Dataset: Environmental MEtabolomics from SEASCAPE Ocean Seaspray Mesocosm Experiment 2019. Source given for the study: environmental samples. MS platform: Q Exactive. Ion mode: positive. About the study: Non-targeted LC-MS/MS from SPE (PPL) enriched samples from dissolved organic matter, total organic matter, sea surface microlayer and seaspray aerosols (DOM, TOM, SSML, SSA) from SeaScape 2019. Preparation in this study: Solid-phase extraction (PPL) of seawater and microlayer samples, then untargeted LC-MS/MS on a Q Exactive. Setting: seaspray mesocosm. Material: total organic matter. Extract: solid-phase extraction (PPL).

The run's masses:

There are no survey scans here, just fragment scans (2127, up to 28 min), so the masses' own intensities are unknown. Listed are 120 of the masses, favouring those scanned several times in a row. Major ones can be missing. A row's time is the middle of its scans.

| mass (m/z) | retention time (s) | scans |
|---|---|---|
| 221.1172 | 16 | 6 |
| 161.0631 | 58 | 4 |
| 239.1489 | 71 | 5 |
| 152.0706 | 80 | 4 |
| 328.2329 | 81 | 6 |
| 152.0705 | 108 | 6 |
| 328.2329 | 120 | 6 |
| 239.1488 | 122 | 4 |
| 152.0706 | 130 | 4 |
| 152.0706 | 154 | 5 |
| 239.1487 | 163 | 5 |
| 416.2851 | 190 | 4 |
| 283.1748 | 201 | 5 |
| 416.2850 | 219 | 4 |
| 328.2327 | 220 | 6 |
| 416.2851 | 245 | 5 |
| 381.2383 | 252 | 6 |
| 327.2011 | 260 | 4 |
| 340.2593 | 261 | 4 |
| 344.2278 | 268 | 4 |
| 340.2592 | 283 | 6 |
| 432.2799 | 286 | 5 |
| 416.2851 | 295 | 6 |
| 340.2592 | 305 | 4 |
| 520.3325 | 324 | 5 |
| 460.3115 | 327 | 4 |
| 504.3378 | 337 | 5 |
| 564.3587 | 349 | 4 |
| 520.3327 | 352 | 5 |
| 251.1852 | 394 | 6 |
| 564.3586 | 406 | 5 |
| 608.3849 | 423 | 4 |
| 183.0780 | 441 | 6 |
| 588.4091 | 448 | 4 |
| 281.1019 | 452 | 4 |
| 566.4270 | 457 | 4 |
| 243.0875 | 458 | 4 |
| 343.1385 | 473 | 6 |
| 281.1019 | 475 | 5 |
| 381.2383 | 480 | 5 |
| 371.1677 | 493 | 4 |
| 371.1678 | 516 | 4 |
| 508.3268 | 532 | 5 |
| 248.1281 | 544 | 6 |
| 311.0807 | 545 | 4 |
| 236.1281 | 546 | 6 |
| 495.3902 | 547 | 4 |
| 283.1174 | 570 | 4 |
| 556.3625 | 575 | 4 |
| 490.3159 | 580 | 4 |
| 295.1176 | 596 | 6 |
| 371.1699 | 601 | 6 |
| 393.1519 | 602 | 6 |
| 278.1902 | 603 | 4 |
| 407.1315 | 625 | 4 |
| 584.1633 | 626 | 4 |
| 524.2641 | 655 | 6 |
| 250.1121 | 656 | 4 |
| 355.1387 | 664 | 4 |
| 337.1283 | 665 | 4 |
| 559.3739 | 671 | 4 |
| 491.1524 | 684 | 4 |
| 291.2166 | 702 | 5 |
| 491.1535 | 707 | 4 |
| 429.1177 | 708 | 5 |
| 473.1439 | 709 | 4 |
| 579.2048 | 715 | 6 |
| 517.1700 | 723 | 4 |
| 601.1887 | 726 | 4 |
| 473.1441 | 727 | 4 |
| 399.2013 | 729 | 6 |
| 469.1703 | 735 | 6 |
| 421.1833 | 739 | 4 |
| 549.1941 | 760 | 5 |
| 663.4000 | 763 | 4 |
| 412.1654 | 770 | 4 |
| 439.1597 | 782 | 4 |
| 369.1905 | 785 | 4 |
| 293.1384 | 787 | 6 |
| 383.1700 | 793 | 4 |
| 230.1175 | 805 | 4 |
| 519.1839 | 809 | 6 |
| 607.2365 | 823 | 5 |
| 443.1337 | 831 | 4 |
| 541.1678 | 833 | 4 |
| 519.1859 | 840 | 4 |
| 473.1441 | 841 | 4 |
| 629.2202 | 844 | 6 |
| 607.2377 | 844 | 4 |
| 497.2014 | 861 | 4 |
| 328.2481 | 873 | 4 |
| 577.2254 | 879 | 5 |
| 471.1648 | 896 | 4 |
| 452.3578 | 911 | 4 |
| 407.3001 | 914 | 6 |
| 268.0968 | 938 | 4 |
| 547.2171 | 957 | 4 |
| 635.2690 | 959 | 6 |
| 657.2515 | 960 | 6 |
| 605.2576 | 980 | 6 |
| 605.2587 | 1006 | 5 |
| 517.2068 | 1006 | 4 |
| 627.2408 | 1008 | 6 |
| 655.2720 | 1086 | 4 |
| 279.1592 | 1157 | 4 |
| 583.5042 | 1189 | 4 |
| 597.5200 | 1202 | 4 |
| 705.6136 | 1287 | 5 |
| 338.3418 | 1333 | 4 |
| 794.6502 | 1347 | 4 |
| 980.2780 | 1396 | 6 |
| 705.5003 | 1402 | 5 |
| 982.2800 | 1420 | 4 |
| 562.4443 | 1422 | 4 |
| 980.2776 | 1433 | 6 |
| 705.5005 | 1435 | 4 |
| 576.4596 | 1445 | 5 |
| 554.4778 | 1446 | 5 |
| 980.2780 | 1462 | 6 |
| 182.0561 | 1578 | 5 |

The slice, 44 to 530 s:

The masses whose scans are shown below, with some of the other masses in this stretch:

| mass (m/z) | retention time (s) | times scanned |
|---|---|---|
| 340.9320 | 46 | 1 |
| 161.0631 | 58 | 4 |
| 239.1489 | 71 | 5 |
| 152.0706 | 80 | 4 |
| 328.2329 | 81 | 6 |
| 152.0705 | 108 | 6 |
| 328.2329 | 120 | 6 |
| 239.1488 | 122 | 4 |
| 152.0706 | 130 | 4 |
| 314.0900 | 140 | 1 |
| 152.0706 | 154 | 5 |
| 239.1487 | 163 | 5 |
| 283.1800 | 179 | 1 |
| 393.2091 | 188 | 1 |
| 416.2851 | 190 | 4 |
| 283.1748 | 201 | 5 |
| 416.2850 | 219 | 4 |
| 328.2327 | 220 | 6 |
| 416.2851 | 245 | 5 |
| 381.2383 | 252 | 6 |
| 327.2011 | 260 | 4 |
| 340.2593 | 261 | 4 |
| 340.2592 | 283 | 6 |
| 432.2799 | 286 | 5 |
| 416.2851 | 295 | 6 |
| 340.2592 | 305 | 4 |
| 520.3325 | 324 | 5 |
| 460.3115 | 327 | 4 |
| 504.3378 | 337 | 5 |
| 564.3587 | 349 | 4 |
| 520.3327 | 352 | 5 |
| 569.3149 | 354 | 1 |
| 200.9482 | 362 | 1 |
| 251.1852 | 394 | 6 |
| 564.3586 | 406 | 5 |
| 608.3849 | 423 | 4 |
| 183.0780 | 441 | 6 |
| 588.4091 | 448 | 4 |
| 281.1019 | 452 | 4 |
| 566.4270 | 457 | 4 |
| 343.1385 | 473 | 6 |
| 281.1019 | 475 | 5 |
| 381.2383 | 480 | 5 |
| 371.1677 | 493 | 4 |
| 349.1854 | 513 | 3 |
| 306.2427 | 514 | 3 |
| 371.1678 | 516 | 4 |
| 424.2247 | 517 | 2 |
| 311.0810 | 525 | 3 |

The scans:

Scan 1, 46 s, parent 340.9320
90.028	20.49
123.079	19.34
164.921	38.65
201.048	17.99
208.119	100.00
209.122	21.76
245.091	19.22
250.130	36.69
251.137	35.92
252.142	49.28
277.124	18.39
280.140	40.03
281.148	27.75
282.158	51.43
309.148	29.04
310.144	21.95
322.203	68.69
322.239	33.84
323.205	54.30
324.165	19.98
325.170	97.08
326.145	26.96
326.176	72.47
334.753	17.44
Reads as inorganic or metal-containing ion. This scan alone may not settle the call.

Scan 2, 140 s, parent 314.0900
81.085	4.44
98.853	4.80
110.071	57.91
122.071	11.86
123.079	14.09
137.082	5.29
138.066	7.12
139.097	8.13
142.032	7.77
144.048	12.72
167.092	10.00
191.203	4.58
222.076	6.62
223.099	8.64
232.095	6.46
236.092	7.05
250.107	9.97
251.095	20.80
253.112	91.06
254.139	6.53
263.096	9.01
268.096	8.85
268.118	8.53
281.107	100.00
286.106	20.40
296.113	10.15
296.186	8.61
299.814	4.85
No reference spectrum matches. Formula: undetermined. Fragments with one fitting formula: 167.092 C6H15O5+, 138.066 C6H8N3O+, 137.082 C6H9N4+, 122.071 C6H8N3+, 110.071 C5H8N3+. Often a marker: 110.071 (histidine immonium); isomers are possible.

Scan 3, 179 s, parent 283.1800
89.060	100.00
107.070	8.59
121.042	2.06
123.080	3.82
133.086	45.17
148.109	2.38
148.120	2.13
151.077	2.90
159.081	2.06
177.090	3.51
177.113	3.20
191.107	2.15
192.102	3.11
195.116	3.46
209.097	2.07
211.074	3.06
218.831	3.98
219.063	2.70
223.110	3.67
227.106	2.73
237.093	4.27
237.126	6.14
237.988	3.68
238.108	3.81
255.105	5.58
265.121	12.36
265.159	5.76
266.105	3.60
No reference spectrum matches. Formula: undetermined. Fragments with one fitting formula: 133.086 C6H13O3+, 107.070 C4H11O3+, 89.060 C4H9O2+. Often a marker: 133.086 (polyethylene glycol unit), 89.060 (polyethylene glycol unit); isomers are possible.

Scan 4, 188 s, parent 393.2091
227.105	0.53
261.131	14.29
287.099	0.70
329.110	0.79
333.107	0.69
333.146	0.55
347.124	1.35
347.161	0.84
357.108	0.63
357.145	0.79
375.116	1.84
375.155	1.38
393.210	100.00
[M+Na]+ of C16H34O9, probably Octaethylene glycol, OCCOCCOCCOCCOCCOCCOCCOCCO. Class: Organooxygen compounds. Another ion of the same compound would help confirm this.

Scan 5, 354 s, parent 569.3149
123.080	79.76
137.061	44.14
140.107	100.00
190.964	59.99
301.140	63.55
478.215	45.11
The ion is C24H50NaO13+. Another ion of the same compound would help confirm this.

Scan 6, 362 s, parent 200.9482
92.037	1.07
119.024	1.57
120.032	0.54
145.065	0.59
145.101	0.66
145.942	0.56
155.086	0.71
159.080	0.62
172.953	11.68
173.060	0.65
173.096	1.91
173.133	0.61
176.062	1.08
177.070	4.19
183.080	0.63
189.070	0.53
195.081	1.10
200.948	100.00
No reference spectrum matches. Formula: undetermined. Losses from the precursor: CO to 172.953.

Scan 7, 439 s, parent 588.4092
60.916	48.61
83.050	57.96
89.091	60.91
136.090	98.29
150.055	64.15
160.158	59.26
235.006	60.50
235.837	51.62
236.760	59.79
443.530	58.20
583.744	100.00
Tentative composition C30H55N5NaO5+. Another ion of the same compound would help confirm this.

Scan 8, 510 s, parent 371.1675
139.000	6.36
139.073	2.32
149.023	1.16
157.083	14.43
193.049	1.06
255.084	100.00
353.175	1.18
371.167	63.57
Likely formula C16H28O8 ([M+Na]+, ion C16H28NaO8+).
Structure candidates for C16H28O8 [M+Na]+, most likely first: CCC(CO)(CO)COC(=O)C=CC(=O)OCC(CC)(CO)CO (in silico): 0.09; bis(2,6-dihydroxyhexyl) but-2-enedioate, O=C(C=CC(=O)OCC(O)CCCCO)OCC(O)CCCCO: 0.08; bis(1,3-dimethoxy-2-methylpropan-2-yl) (Z)-but-2-enedioate, COCC(C)(COC)OC(=O)C=CC(=O)OC(C)(COC)COC: 0.03; none of these: 0.80

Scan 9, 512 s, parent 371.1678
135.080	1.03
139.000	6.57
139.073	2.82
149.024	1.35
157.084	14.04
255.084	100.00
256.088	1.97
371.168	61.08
Likely formula C16H28O8 ([M+Na]+, ion C16H28NaO8+).
Structure candidates for C16H28O8 [M+Na]+, most likely first: CCC(CO)(CO)COC(=O)C=CC(=O)OCC(CC)(CO)CO (in silico): 0.09; bis(2,6-dihydroxyhexyl) but-2-enedioate, O=C(C=CC(=O)OCC(O)CCCCO)OCC(O)CCCCO: 0.08; bis(1,3-dimethoxy-2-methylpropan-2-yl) (Z)-but-2-enedioate, COCC(C)(COC)OC(=O)C=CC(=O)OC(C)(COC)COC: 0.03; none of these: 0.80

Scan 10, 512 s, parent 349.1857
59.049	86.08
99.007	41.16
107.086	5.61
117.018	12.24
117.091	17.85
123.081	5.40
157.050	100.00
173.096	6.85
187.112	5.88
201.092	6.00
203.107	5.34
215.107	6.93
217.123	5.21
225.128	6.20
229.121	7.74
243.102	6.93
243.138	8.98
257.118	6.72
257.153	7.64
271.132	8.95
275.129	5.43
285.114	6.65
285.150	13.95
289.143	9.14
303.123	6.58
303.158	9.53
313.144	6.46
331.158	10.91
Comes out with scan 8, and together they fit one molecule, C16H28O8, as [M+Na]+ there and [M+H]+ here. So this ion is probably C16H29O8+.

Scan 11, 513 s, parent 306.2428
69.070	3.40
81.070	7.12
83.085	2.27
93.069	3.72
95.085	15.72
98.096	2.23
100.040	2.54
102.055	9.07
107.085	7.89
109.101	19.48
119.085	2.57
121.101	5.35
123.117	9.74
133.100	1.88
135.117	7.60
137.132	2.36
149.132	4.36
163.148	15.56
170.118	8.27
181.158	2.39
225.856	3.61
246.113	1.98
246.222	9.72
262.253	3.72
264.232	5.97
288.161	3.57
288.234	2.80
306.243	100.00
The ion is C19H32NO2+.

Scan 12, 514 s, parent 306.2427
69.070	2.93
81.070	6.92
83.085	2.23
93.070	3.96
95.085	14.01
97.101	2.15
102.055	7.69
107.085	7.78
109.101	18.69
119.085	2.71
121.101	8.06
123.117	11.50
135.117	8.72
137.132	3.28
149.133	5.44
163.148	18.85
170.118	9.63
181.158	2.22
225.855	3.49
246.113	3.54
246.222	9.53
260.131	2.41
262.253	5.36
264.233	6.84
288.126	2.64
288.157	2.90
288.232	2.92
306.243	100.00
The ion is C19H32NO2+.

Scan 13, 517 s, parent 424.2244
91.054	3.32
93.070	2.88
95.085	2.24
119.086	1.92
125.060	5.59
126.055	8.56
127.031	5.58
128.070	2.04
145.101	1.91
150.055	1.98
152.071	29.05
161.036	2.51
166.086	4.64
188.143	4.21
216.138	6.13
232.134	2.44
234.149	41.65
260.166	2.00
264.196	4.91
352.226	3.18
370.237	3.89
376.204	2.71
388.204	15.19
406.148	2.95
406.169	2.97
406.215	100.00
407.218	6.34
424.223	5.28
Likely formula C23H34ClNO4 ([M+H]+, ion C23H35ClNO4+).

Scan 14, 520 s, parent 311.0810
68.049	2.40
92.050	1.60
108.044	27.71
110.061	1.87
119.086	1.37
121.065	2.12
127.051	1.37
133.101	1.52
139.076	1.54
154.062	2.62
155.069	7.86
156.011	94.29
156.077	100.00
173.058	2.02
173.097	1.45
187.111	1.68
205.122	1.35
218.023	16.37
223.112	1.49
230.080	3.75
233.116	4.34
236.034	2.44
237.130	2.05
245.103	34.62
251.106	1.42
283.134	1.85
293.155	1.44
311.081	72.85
Level 2: Sulfadimethoxine | C12H14N4O4S | [M+H]+ | COc1cc(NS(=O)(=O)c2ccc(N)cc2)nc(OC)n1 Ambiguous: Sulfadoxine (COc1ncnc(NS(=O)(=O)c2ccc(N)cc2)c1OC) fits too. Compound class: Benzene and substituted derivatives.

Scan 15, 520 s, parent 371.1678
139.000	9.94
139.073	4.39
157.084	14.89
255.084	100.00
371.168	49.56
Likely formula C16H28O8 ([M+Na]+, ion C16H28NaO8+).
Structure candidates for C16H28O8 [M+Na]+, most likely first: CCC(CO)(CO)COC(=O)C=CC(=O)OCC(CC)(CO)CO (in silico): 0.09; bis(2,6-dihydroxyhexyl) but-2-enedioate, O=C(C=CC(=O)OCC(O)CCCCO)OCC(O)CCCCO: 0.08; bis(1,3-dimethoxy-2-methylpropan-2-yl) (Z)-but-2-enedioate, COCC(C)(COC)OC(=O)C=CC(=O)OC(C)(COC)COC: 0.03; none of these: 0.80

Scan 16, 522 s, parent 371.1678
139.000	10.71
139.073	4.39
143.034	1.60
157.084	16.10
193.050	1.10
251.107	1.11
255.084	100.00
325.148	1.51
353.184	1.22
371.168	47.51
Likely formula C16H28O8 ([M+Na]+, ion C16H28NaO8+).
Structure candidates for C16H28O8 [M+Na]+, most likely first: CCC(CO)(CO)COC(=O)C=CC(=O)OCC(CC)(CO)CO (in silico): 0.09; bis(2,6-dihydroxyhexyl) but-2-enedioate, O=C(C=CC(=O)OCC(O)CCCCO)OCC(O)CCCCO: 0.08; bis(1,3-dimethoxy-2-methylpropan-2-yl) (Z)-but-2-enedioate, COCC(C)(COC)OC(=O)C=CC(=O)OC(C)(COC)COC: 0.03; none of these: 0.80

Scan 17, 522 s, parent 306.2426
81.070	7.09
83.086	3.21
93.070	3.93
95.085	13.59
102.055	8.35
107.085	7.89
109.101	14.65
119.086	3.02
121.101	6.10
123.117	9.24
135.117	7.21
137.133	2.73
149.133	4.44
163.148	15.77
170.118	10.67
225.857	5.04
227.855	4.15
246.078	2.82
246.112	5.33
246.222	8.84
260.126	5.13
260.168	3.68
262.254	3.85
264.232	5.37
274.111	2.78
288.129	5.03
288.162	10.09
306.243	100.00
The ion is C19H32NO2+.

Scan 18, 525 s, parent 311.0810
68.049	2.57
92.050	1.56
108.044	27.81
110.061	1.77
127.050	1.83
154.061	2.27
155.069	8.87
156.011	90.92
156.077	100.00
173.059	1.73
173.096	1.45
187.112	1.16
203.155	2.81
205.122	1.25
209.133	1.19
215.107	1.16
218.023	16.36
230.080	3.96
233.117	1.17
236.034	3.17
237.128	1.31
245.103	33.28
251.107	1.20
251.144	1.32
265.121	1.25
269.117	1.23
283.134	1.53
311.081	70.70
Putatively Sulfadimethoxine (C12H14N4O4S, [M+H]+): COc1cc(NS(=O)(=O)c2ccc(N)cc2)nc(OC)n1. Belongs to Benzenoids > Benzene and substituted derivatives.

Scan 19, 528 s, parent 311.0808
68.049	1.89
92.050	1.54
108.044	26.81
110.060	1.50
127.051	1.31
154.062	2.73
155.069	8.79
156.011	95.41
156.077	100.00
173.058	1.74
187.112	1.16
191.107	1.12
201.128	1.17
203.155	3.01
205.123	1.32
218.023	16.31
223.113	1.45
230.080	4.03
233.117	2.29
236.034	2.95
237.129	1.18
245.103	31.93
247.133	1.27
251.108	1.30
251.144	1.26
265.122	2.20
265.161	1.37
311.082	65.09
[M+H]+ of Sulfadimethoxine (C12H14N4O4S); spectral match. c1cc(N)ccc1S(=O)(=O)Nc1cc(OC)nc(OC)n1 The isomer Sulfadoxine (COc1ncnc(NS(=O)(=O)c2ccc(N)cc2)c1OC) fits about as well. Compound class: Benzene and substituted derivatives.

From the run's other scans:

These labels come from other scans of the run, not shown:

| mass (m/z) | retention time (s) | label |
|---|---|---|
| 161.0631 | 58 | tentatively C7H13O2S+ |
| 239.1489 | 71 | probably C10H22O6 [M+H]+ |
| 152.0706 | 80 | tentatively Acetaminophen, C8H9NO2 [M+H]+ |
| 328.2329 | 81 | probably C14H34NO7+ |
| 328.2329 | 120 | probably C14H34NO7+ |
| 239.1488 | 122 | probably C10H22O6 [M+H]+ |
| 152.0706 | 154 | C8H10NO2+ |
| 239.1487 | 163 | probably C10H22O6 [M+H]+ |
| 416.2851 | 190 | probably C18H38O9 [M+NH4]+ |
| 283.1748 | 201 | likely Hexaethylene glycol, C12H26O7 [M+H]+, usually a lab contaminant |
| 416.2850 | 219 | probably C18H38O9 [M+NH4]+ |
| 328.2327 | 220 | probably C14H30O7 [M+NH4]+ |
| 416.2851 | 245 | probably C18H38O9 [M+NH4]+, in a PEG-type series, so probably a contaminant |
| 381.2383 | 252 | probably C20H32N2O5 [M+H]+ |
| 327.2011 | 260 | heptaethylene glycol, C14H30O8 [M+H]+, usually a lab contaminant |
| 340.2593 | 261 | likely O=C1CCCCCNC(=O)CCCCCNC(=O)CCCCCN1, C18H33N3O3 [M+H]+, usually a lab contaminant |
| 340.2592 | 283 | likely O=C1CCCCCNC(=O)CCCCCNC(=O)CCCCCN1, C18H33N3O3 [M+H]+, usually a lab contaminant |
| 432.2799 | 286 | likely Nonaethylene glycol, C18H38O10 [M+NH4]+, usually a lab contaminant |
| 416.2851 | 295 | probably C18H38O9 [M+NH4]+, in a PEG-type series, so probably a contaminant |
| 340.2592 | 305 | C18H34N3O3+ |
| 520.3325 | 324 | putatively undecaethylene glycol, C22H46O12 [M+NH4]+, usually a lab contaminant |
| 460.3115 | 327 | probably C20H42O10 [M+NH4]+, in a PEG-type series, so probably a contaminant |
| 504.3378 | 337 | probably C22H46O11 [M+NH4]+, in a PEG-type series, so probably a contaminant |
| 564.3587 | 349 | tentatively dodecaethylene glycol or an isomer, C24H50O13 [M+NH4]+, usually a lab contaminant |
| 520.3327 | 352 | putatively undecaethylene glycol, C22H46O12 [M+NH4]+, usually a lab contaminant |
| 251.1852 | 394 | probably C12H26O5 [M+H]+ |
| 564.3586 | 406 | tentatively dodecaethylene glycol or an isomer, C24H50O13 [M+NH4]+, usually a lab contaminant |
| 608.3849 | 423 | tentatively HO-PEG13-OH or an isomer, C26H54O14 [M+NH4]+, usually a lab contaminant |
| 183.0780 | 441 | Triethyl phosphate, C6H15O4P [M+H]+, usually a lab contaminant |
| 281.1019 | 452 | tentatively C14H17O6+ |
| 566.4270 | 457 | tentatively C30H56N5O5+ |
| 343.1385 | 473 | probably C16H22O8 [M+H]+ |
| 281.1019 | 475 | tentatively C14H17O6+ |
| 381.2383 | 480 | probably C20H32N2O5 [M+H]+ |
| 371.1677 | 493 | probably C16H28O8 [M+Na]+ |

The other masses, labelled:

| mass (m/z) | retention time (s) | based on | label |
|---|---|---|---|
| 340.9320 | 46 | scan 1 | probably an inorganic or metal-containing ion |
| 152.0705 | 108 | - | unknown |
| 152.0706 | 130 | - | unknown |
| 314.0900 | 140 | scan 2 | unknown |
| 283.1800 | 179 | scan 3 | unknown |
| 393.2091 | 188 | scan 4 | likely Octaethylene glycol, C16H34O9 [M+Na]+, usually a lab contaminant |
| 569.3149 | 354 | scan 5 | probably C24H50NaO13+, in a PEG-type series, so probably a contaminant |
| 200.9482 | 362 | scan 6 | unknown |
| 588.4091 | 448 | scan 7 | tentatively C30H55N5NaO5+ |
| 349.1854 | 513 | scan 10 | probably C16H28O8 [M+H]+ |
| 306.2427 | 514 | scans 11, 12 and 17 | C19H32NO2+ |
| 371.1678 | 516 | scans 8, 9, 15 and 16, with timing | probably [M+Na]+ of the molecule that gives 349.1854 (C16H28O8) |
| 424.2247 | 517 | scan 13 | probably C23H34ClNO4 [M+H]+ |
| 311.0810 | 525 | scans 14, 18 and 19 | putatively Sulfadimethoxine or an isomer, C12H14N4O4S [M+H]+, often an added standard |

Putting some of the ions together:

- At 513 s, 2 masses probably come from one molecule, C16H28O8: 349.1854 [M+H]+ and 371.1678 [M+Na]+.